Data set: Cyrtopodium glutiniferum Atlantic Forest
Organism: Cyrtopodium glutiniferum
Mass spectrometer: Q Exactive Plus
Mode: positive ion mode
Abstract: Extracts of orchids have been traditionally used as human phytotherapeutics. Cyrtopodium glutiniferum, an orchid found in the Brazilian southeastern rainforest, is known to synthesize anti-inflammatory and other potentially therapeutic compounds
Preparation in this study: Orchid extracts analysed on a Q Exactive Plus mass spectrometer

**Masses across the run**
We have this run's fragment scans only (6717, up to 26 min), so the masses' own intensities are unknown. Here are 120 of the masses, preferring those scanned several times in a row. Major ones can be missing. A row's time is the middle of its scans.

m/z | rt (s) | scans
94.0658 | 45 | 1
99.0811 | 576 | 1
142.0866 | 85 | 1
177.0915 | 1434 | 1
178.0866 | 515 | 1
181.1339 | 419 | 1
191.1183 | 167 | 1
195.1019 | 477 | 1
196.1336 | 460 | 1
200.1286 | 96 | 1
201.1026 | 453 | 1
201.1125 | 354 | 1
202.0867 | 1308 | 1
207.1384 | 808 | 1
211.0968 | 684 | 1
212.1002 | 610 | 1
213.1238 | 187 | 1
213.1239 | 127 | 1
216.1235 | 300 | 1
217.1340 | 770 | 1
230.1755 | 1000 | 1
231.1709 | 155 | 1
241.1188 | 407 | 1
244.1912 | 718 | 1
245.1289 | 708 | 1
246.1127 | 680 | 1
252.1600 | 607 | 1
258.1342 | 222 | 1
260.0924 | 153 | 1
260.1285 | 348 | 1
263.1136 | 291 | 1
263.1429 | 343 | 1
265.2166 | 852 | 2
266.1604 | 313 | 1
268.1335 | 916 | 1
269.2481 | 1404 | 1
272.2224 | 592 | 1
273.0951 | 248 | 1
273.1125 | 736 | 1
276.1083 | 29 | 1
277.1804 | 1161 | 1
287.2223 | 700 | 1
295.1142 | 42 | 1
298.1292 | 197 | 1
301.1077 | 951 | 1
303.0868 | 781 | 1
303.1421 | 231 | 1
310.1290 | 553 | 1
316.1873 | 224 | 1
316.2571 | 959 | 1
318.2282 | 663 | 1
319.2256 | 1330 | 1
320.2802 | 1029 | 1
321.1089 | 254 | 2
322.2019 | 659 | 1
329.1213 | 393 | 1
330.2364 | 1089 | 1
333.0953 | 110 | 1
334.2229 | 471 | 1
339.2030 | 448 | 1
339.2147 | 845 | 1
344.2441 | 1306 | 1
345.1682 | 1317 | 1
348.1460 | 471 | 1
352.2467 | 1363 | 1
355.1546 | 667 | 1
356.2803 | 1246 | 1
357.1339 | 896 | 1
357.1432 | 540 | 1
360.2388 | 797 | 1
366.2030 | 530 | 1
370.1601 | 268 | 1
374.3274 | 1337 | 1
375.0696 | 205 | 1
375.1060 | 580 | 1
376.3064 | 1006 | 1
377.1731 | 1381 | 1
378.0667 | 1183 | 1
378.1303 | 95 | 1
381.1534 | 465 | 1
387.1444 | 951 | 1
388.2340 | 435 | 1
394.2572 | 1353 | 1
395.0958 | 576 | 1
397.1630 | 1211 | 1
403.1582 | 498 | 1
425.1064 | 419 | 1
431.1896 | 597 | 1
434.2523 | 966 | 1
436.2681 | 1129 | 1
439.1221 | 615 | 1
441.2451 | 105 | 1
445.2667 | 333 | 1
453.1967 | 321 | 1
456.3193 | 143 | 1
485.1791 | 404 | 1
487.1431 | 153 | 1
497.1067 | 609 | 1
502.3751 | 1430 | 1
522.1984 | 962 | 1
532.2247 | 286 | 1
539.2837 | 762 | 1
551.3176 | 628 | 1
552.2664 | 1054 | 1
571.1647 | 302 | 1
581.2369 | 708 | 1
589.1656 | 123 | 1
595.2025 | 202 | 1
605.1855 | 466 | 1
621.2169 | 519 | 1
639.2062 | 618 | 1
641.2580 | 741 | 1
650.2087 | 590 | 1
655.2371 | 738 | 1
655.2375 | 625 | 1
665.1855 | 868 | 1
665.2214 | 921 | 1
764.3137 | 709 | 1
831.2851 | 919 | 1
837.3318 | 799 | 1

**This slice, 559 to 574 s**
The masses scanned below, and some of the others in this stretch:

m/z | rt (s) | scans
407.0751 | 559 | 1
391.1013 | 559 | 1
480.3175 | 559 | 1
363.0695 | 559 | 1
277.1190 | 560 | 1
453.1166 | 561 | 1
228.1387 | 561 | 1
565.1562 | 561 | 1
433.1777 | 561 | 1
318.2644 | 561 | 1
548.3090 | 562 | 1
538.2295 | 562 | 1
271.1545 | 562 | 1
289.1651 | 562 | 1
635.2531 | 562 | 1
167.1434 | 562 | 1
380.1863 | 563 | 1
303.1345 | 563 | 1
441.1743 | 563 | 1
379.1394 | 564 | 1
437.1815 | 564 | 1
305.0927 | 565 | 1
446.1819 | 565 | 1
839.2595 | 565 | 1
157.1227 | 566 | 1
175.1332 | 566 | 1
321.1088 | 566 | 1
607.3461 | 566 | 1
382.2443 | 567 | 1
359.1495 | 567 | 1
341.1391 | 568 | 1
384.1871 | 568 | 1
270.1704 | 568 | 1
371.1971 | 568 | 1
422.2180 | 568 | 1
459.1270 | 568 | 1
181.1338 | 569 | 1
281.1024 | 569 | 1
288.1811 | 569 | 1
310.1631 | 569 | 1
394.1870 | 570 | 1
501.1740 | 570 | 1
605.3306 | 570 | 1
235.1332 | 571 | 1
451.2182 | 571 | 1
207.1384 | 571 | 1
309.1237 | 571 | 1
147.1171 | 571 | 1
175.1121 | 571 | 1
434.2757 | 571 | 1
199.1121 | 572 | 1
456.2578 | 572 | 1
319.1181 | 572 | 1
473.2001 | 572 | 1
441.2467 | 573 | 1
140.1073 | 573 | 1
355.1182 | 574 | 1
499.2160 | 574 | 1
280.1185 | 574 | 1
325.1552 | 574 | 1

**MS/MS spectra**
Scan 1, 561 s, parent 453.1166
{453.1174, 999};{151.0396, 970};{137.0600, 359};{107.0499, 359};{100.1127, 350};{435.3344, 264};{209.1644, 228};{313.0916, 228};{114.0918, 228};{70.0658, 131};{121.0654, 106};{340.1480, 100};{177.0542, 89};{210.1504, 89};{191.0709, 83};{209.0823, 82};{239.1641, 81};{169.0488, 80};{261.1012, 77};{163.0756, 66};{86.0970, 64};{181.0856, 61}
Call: Low-mass fragments fit 151.0396 C8H7O3+, 121.0654 C8H9O+, 114.0918 C6H12NO+, 107.0499 C7H7O+, 100.1127 C6H14N+, 86.0970 C5H12N+, 70.0658 C4H8N+. Formula: undetermined. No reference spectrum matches.

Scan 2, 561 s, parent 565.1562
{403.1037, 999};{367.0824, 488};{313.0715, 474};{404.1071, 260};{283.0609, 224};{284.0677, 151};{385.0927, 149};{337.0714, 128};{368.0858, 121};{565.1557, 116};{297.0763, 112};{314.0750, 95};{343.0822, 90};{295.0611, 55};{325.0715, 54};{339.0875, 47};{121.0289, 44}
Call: C26H29O14+; most likely C26H28O14 as [M+H]+. No structure assigned. Confidence 0.95.
Annotated peaks: 565.1557: C26H29O14+ precursor | 403.1037: C20H19O9+ | 367.0824: C20H15O7+ | 343.0822: C18H15O7+ | 339.0875: C19H15O6+ | 313.0715: C17H13O6+ | 295.0611: C17H11O5+ | 283.0609: C16H11O5+ | 121.0289: C7H5O2+

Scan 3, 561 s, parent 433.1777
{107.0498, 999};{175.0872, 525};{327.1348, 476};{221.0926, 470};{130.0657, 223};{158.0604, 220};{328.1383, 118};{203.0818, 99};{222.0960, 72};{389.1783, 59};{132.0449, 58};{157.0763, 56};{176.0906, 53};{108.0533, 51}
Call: C25H25N2O5+; most likely C25H24N2O5 as [M+H]+. No structure assigned. Confidence 0.80.
Annotated peaks: 221.0926: C11H13N2O3+ | 203.0818: C11H11N2O2+ | 175.0872: C10H11N2O+ | 158.0604: C10H8NO+ | 157.0763: C10H9N2+ | 132.0449: C8H6NO+ | 130.0657: C9H8N+ | 107.0498: C7H7O+

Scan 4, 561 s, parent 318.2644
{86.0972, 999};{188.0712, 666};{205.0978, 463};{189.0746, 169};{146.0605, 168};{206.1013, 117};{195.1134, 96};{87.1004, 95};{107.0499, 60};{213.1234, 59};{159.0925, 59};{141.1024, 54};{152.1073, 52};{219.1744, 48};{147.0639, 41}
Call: Low-mass fragments fit 159.0925 C10H11N2+, 107.0499 C7H7O+, 86.0972 C5H12N+. Commonly read as 86.0972 (leucine or isoleucine immonium), though other structures fit. Formula: undetermined. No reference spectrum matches.

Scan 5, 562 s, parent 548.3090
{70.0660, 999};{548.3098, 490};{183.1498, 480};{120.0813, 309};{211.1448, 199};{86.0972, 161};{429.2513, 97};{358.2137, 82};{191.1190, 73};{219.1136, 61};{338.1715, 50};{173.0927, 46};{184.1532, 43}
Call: C27H42N5O7+; most likely C27H41N5O7 as [M+H]+. No structure assigned. Confidence 1.00.
Annotated peaks: 548.3098: C27H42N5O7+ precursor | 429.2513: C23H33N4O4+ | 358.2137: C20H28N3O3+ | 219.1136: C12H15N2O2+ | 211.1448: C11H19N2O2+ | 191.1190: C11H15N2O+ | 183.1498: C10H19N2O+ | 173.0927: C7H13N2O3+ | 120.0813: C8H10N+ | 86.0972: C5H12N+ | 70.0660: C4H8N+
Chance of each structure for C27H41N5O7 [M+H]+: CCC(C)C(NC(=O)C1CCCN1)C(=O)NC(Cc1ccccc1)C(=O)NC(C)C(=O)NC(C(=O)O)C(C)O (in silico), p=0.19 | none of these, p=0.81

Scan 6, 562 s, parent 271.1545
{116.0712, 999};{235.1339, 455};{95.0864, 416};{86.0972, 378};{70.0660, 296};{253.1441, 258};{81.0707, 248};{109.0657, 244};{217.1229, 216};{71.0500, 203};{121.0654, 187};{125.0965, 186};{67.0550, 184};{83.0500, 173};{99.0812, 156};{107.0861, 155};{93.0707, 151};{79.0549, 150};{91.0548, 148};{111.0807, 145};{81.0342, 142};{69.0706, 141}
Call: Precursor loses H2O to 253.1441, 2 H2O to 235.1339, 3 H2O to 217.1229, C6H10O4 to 125.0965. Low-mass fragments fit 125.0965 C8H13O+, 121.0654 C8H9O+, 111.0807 C7H11O+, 109.0657 C7H9O+, 107.0861 C8H11+, 99.0812 C6H11O+, 95.0864 C7H11+, 93.0707 C7H9+, 91.0548 C7H7+, 86.0972 C5H12N+, 83.0500 C5H7O+, 81.0707 C6H9+, 81.0342 C5H5O+, 79.0549 C6H7+, 71.0500 C4H7O+, 70.0660 C4H8N+, 69.0706 C5H9+, 67.0550 C5H7+. Commonly read as 86.0972 (leucine or isoleucine immonium), 70.0660 (proline immonium), though other structures fit. Formula: undetermined. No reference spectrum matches.

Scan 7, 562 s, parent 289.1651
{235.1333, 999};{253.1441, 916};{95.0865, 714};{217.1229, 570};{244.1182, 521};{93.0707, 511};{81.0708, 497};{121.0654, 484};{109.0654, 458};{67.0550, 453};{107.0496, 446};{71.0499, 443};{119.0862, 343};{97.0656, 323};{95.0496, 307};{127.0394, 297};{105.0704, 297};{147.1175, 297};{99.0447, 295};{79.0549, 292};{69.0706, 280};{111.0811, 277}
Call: Best ion formula, uncertain: C14H25O6+. Confidence 0.88.
Annotated peaks: 253.1441: C14H21O4+ | 235.1333: C14H19O3+ | 217.1229: C14H17O2+ | 147.1175: C11H15+ | 127.0394: C6H7O3+ | 121.0654: C8H9O+ | 119.0862: C9H11+ | 111.0811: C7H11O+ | 109.0654: C7H9O+ | 107.0496: C7H7O+ | 105.0704: C8H9+ | 99.0447: C5H7O2+ | 97.0656: C6H9O+ | 95.0865: C7H11+ | 95.0496: C6H7O+ | 93.0707: C7H9+ | 81.0708: C6H9+ | 79.0549: C6H7+ | 71.0499: C4H7O+ | 69.0706: C5H9+ | 67.0550: C5H7+

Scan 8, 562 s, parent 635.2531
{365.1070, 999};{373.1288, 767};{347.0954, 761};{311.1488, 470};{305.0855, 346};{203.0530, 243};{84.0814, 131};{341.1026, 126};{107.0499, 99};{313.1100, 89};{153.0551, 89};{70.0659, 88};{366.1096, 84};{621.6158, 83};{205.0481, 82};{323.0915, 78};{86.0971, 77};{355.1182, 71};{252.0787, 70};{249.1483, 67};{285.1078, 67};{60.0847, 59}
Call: Precursor loses C12H20O10 to 311.1488. Low-mass fragments fit 153.0551 C8H9O3+, 107.0499 C7H7O+, 86.0971 C5H12N+, 84.0814 C5H10N+, 70.0659 C4H8N+. Formula: undetermined. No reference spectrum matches.

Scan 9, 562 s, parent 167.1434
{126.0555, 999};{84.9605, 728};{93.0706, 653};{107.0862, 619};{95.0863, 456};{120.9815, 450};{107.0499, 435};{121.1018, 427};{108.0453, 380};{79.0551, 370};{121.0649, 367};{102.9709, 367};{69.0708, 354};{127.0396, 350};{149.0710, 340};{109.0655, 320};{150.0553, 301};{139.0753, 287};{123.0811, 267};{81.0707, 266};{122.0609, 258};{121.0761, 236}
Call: C11H19O+; most likely C11H18O as [M+H]+. No structure assigned.

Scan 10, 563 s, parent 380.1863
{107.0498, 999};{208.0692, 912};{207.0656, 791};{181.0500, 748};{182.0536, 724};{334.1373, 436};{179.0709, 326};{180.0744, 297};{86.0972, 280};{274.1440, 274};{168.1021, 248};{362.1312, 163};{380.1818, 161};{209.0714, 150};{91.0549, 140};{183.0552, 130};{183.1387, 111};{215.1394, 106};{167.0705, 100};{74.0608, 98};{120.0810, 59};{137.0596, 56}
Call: C23H26NO4+; most likely C23H25NO4 as [M+H]+. No structure assigned. Confidence 0.77.
Annotated peaks: 207.0656: C11H11O4+ | 183.1387: C11H19O2+ | 181.0500: C9H9O4+ | 179.0709: C10H11O3+ | 168.1021: C9H14NO2+ | 167.0705: C9H11O3+ | 137.0596: C8H9O2+ | 120.0810: C8H10N+ | 107.0498: C7H7O+ | 91.0549: C7H7+ | 86.0972: C5H12N+ | 74.0608: C3H8NO+

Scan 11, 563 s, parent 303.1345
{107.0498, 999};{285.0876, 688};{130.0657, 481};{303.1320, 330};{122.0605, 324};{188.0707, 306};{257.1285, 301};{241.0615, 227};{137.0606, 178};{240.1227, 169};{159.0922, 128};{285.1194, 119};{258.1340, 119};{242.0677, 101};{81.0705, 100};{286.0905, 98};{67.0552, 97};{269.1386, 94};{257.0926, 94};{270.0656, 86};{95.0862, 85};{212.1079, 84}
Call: C16H19N2O4+; most likely C16H18N2O4 as [M+H]+. No structure assigned. Confidence 0.73.
Annotated peaks: 303.1320: C16H19N2O4+ precursor | 257.0926: C14H13N2O3+ | 241.0615: C13H9N2O3+ | 212.1079: C14H14NO+ | 188.0707: C11H10NO2+ | 159.0922: C10H11N2+ | 137.0606: C8H9O2+ | 130.0657: C9H8N+ | 122.0605: C7H8NO+ | 107.0498: C7H7O+ | 95.0862: C7H11+ | 81.0705: C6H9+ | 67.0552: C5H7+

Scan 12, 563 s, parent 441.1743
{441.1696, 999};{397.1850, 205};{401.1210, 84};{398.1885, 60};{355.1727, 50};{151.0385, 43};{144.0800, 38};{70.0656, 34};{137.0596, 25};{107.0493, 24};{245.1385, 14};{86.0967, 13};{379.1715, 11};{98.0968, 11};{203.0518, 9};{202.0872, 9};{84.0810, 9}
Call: Precursor loses CO2 to 397.1850. Low-mass fragments fit 98.0968 C6H12N+, 86.0967 C5H12N+, 70.0656 C4H8N+. Commonly read as 70.0656 (proline immonium), though other structures fit. Formula: undetermined. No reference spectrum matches.

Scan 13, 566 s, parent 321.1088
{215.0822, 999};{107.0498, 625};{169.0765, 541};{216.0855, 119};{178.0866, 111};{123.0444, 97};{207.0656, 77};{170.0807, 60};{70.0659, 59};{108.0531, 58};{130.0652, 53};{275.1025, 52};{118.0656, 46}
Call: C15H17N2O6+; most likely C15H16N2O6 as [M+H]+. No structure assigned. Confidence 0.97.
Annotated peaks: 215.0822: C12H11N2O2+ | 207.0656: C11H11O4+ | 178.0866: C10H12NO2+ | 169.0765: C11H9N2+ | 130.0652: C9H8N+ | 123.0444: C7H7O2+ | 118.0656: C8H8N+ | 107.0498: C7H7O+ | 70.0659: C4H8N+
Chance of each structure for C15H16N2O6 [M+H]+: O=C(O)CC(NC(Cc1c[nH]c2ccccc12)C(=O)O)C(=O)O, p=0.14 | O=C(O)CC(O)C(=O)NC(Cc1c[nH]c2ccccc12)C(=O)O (in silico), p=0.08 | none of these, p=0.78

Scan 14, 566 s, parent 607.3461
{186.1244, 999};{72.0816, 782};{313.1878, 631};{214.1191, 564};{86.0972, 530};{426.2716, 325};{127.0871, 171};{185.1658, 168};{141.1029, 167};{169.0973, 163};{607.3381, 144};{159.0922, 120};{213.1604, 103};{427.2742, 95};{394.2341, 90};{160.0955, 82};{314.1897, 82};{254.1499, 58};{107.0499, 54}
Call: C29H47N6O8+; most likely C29H46N6O8 as [M+H]+. No structure assigned. Confidence 0.99.
Annotated peaks: 313.1878: C13H29O8+ | 214.1191: C9H16N3O3+ | 213.1604: C11H21N2O2+ | 186.1244: C8H16N3O2+ | 185.1658: C10H21N2O+ | 169.0973: C8H13N2O2+ | 159.0922: C10H11N2+ | 141.1029: C7H13N2O+ | 127.0871: C6H11N2O+ | 107.0499: C7H7O+ | 86.0972: C5H12N+ | 72.0816: C4H10N+

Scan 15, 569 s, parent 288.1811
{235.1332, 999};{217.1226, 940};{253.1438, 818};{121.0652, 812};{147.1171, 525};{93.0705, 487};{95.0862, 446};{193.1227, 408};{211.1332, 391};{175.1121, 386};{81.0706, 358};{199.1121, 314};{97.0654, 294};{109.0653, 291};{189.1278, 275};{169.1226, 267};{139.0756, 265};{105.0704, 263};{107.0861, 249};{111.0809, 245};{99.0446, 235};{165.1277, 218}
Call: C14H26NO5+; most likely C14H22O5 as [M+NH4]+. No structure assigned. Confidence 0.97.
Annotated peaks: 217.1226: C14H17O2+ | 211.1332: C12H19O3+ | 199.1121: C14H15O+ | 193.1227: C12H17O2+ | 189.1278: C13H17O+ | 175.1121: C12H15O+ | 169.1226: C10H17O2+ | 165.1277: C11H17O+ | 147.1171: C11H15+ | 139.0756: C8H11O2+ | 121.0652: C8H9O+ | 111.0809: C7H11O+ | 109.0653: C7H9O+ | 107.0861: C8H11+ | 105.0704: C8H9+ | 99.0446: C5H7O2+ | 97.0654: C6H9O+ | 95.0862: C7H11+ | 93.0705: C7H9+ | 81.0706: C6H9+

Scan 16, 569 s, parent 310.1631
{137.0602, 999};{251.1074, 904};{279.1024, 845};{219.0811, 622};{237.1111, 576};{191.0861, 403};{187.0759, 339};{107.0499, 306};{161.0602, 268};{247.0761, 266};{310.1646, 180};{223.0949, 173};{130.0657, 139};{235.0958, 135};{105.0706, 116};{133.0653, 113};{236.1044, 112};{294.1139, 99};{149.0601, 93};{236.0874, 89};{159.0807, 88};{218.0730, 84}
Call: Composition C14H25NNaO5+; not identified further. This ion alone may not settle the call. Confidence 0.98.
Annotated peaks: 310.1646: C14H25NNaO5+ precursor | 237.1111: C11H18NaO4+ | 235.0958: C11H16NaO4+ | 223.0949: C10H16NaO4+ | 187.0759: C12H11O2+ | 161.0602: C10H9O2+ | 159.0807: C11H11O+ | 149.0601: C9H9O2+ | 137.0602: C8H9O2+ | 133.0653: C9H9O+ | 130.0657: C9H8N+ | 107.0499: C7H7O+ | 105.0706: C8H9+

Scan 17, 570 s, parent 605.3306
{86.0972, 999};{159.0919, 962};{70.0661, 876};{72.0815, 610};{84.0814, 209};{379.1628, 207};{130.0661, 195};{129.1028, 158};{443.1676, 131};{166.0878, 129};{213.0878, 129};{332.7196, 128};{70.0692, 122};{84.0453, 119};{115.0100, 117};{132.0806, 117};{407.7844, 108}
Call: C29H45N6O8+; most likely C29H44N6O8 as [M+H]+. No structure assigned. A better scan would help confirm this. Confidence 0.93.
Annotated peaks: 379.1628: C17H23N4O6+ | 213.0878: C9H13N2O4+ | 166.0878: C9H12NO2+ | 159.0919: C10H11N2+ | 132.0806: C9H10N+ | 130.0661: C9H8N+ | 129.1028: C6H13N2O+ | 86.0972: C5H12N+ | 84.0814: C5H10N+ | 84.0453: C4H6NO+ | 72.0815: C4H10N+ | 70.0661: C4H8N+

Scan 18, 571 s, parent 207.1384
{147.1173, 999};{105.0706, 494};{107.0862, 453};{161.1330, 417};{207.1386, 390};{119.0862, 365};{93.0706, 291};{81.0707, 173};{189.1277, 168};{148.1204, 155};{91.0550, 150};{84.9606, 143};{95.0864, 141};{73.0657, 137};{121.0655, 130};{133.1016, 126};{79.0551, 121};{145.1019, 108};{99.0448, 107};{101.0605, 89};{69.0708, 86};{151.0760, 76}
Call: Composition C13H19O2+; not identified further. Confidence 1.00.
Annotated peaks: 207.1386: C13H19O2+ precursor | 189.1277: C13H17O+ | 161.1330: C12H17+ | 151.0760: C9H11O2+ | 147.1173: C11H15+ | 145.1019: C11H13+ | 133.1016: C10H13+ | 121.0655: C8H9O+ | 119.0862: C9H11+ | 107.0862: C8H11+ | 105.0706: C8H9+ | 101.0605: C5H9O2+ | 99.0448: C5H7O2+ | 95.0864: C7H11+ | 93.0706: C7H9+ | 91.0550: C7H7+ | 81.0707: C6H9+ | 79.0551: C6H7+ | 73.0657: C4H9O+ | 69.0708: C5H9+

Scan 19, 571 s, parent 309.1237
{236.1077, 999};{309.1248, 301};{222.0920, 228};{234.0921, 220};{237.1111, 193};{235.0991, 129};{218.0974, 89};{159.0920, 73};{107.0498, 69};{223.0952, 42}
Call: Level 2: 1-(4-hydroxyphenyl)-2,3,4,9-tetrahydro-1H-beta-carboline-3-carboxylic acid | C18H16N2O3 | [M+H]+ | O=C(O)C1Cc2c([nH]c3ccccc23)C(c2ccc(O)cc2)N1 Stereochemistry is not determined.
Annotated peaks: 309.1248: C18H17N2O3+ precursor | 236.1077: C16H14NO+ | 234.0921: C16H12NO+ | 222.0920: C15H12NO+ | 218.0974: C16H12N+ | 159.0920: C10H11N2+ tryptophan immonium | 107.0498: C7H7O+

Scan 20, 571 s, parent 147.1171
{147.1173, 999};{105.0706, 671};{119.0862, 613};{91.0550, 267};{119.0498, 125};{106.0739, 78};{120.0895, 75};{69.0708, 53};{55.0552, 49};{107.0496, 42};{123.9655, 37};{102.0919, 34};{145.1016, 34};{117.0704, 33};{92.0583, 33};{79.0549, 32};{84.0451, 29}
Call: Composition C11H15+; not identified further. Confidence 1.00.
Annotated peaks: 147.1173: C11H15+ precursor | 119.0862: C9H11+ | 117.0704: C9H9+ | 105.0706: C8H9+ | 91.0550: C7H7+ | 79.0549: C6H7+ | 69.0708: C5H9+ | 55.0552: C4H7+

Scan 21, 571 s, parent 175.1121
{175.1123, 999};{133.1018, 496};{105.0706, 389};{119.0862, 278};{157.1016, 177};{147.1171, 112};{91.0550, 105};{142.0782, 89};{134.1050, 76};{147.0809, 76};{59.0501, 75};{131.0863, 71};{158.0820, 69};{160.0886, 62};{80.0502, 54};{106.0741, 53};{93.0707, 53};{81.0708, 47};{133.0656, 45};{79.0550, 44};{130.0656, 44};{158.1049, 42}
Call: Composition C12H15O+; not identified further. Confidence 1.00.
Annotated peaks: 175.1123: C12H15O+ precursor | 160.0886: C11H12O+• | 157.1016: C12H13+ | 147.1171: C11H15+ | 147.0809: C10H11O+ | 142.0782: C11H10+• | 133.1018: C10H13+ | 133.0656: C9H9O+ | 131.0863: C10H11+ | 119.0862: C9H11+ | 105.0706: C8H9+ | 93.0707: C7H9+ | 91.0550: C7H7+ | 81.0708: C6H9+ | 79.0550: C6H7+ | 59.0501: C3H7O+

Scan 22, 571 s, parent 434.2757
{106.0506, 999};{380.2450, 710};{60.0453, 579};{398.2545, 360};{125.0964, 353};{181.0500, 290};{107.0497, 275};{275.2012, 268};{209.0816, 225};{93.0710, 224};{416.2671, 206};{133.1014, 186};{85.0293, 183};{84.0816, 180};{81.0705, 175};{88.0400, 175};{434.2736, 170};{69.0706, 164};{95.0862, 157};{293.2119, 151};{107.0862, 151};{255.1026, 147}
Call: C21H40NO8+; most likely C21H39NO8 as [M+H]+. No structure assigned. Confidence 0.93.
Annotated peaks: 434.2736: C21H40NO8+ precursor | 416.2671: C21H38NO7+ | 380.2450: C21H34NO5+ | 293.2119: C18H29O3+ | 275.2012: C18H27O2+ | 209.0816: C11H13O4+ | 181.0500: C9H9O4+ | 133.1014: C10H13+ | 125.0964: C8H13O+ | 107.0862: C8H11+ | 107.0497: C7H7O+ | 106.0506: C3H8NO3+ | 95.0862: C7H11+ | 93.0710: C7H9+ | 88.0400: C3H6NO2+ | 85.0293: C4H5O2+ | 84.0816: C5H10N+ | 81.0705: C6H9+ | 69.0706: C5H9+ | 60.0453: C2H6NO+

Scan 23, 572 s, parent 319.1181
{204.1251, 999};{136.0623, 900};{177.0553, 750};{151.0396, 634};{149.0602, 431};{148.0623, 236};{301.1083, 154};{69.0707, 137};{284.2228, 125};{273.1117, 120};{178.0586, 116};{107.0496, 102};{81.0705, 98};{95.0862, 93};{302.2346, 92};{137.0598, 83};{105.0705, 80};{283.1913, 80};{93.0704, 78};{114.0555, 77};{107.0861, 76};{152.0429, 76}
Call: C17H19O6+; most likely C17H18O6 as [M+H]+. No structure assigned.

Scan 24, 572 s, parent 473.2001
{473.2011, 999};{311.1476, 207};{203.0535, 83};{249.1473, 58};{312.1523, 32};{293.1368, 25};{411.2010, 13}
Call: C20H34NaO11+; most likely C20H34O11 as [M+Na]+. No structure assigned. Confidence 0.99.
Annotated peaks: 473.2011: C20H34NaO11+ precursor | 411.2010: C19H32NaO8+ | 311.1476: C14H24NaO6+ | 293.1368: C14H22NaO5+ | 249.1473: C13H22NaO3+ | 203.0535: C6H12NaO6+

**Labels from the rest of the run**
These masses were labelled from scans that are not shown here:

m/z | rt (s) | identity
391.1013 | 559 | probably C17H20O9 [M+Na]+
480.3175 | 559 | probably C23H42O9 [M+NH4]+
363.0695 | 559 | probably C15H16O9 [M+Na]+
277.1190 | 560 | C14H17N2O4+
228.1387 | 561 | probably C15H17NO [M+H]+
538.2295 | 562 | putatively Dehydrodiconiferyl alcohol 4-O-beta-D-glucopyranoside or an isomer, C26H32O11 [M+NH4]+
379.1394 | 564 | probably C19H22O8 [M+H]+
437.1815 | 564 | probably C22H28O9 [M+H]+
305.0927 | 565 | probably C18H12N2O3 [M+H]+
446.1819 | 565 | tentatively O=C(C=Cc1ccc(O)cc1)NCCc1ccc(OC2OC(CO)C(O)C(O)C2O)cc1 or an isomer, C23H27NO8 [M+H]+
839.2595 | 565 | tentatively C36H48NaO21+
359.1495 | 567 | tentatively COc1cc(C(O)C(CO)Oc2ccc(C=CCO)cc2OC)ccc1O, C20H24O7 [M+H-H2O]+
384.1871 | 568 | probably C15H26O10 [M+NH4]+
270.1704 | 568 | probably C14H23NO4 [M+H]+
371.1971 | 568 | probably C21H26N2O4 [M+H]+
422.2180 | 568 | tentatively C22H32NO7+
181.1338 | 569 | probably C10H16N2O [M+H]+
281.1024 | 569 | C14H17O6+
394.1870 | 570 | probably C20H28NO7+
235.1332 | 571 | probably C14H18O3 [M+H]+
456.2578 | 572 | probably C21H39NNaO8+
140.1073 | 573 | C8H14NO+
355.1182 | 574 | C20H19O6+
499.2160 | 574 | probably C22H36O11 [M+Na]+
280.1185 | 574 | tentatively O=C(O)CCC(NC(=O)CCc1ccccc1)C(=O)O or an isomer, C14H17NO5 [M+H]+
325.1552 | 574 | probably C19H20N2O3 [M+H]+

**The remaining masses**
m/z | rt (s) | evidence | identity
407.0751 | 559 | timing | probably [M+K]+ of the molecule that gives 391.1013 (C17H20O9)
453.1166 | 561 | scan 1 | not assigned
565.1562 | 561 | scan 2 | probably C26H28O14 [M+H]+
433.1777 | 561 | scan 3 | probably C25H24N2O5 [M+H]+
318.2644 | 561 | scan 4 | not assigned
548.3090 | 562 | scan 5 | probably C27H41N5O7 [M+H]+
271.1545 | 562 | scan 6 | not assigned
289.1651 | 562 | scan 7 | tentatively C14H25O6+
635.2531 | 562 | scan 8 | not assigned
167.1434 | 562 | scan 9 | probably C11H18O [M+H]+
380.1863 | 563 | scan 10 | probably C23H25NO4 [M+H]+
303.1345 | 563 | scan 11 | probably C16H18N2O4 [M+H]+
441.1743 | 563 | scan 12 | not assigned
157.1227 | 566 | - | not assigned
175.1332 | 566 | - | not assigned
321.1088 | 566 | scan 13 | probably C15H16N2O6 [M+H]+
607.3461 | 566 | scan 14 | probably C29H46N6O8 [M+H]+
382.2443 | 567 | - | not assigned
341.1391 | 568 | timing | probably [M+H-2H2O]+ of the molecule that gives 359.1495 (tentatively COc1cc(C(O)C(CO)Oc2ccc(C=CCO)cc2OC)ccc1O)
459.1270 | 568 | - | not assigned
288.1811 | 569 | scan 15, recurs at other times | probably C14H22O5 [M+NH4]+ (perhaps background, or a peak's tail)
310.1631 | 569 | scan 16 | probably C14H25NNaO5+
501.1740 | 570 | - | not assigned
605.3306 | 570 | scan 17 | probably C29H44N6O8 [M+H]+
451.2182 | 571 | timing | probably [M+H]+ of the molecule that gives 473.2001 (C20H34O11)
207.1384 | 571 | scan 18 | C13H19O2+
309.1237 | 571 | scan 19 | putatively 1-(4-hydroxyphenyl)-2,3,4,9-tetrahydro-1H-beta-carboline-3-carboxylic acid, C18H16N2O3 [M+H]+
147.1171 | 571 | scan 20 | C11H15+
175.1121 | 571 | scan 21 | C12H15O+
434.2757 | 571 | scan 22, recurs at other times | probably C21H39NO8 [M+H]+ (perhaps background, or a peak's tail)
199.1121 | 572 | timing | probably [M+H-2H2O]+ of the molecule that gives 235.1332 (C14H18O3)
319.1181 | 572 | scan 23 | probably C17H18O6 [M+H]+
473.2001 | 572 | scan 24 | probably C20H34O11 [M+Na]+
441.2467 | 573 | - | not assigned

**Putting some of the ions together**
- At 559 s, 2 masses probably come from one molecule, C17H20O9: 391.1013 [M+Na]+ and 407.0751 [M+K]+.
- At 567 s, 2 masses probably come from one molecule, tentatively COc1cc(C(O)C(CO)Oc2ccc(C=CCO)cc2OC)ccc1O (C20H24O7): 359.1495 [M+H-H2O]+ and 341.1391 [M+H-2H2O]+.
- At 571 s, 2 masses probably come from one molecule, C14H18O3: 235.1332 [M+H]+ and 199.1121 [M+H-2H2O]+.
- At 572 s, 2 masses probably come from one molecule, C20H34O11: 473.2001 [M+Na]+ and 451.2182 [M+H]+.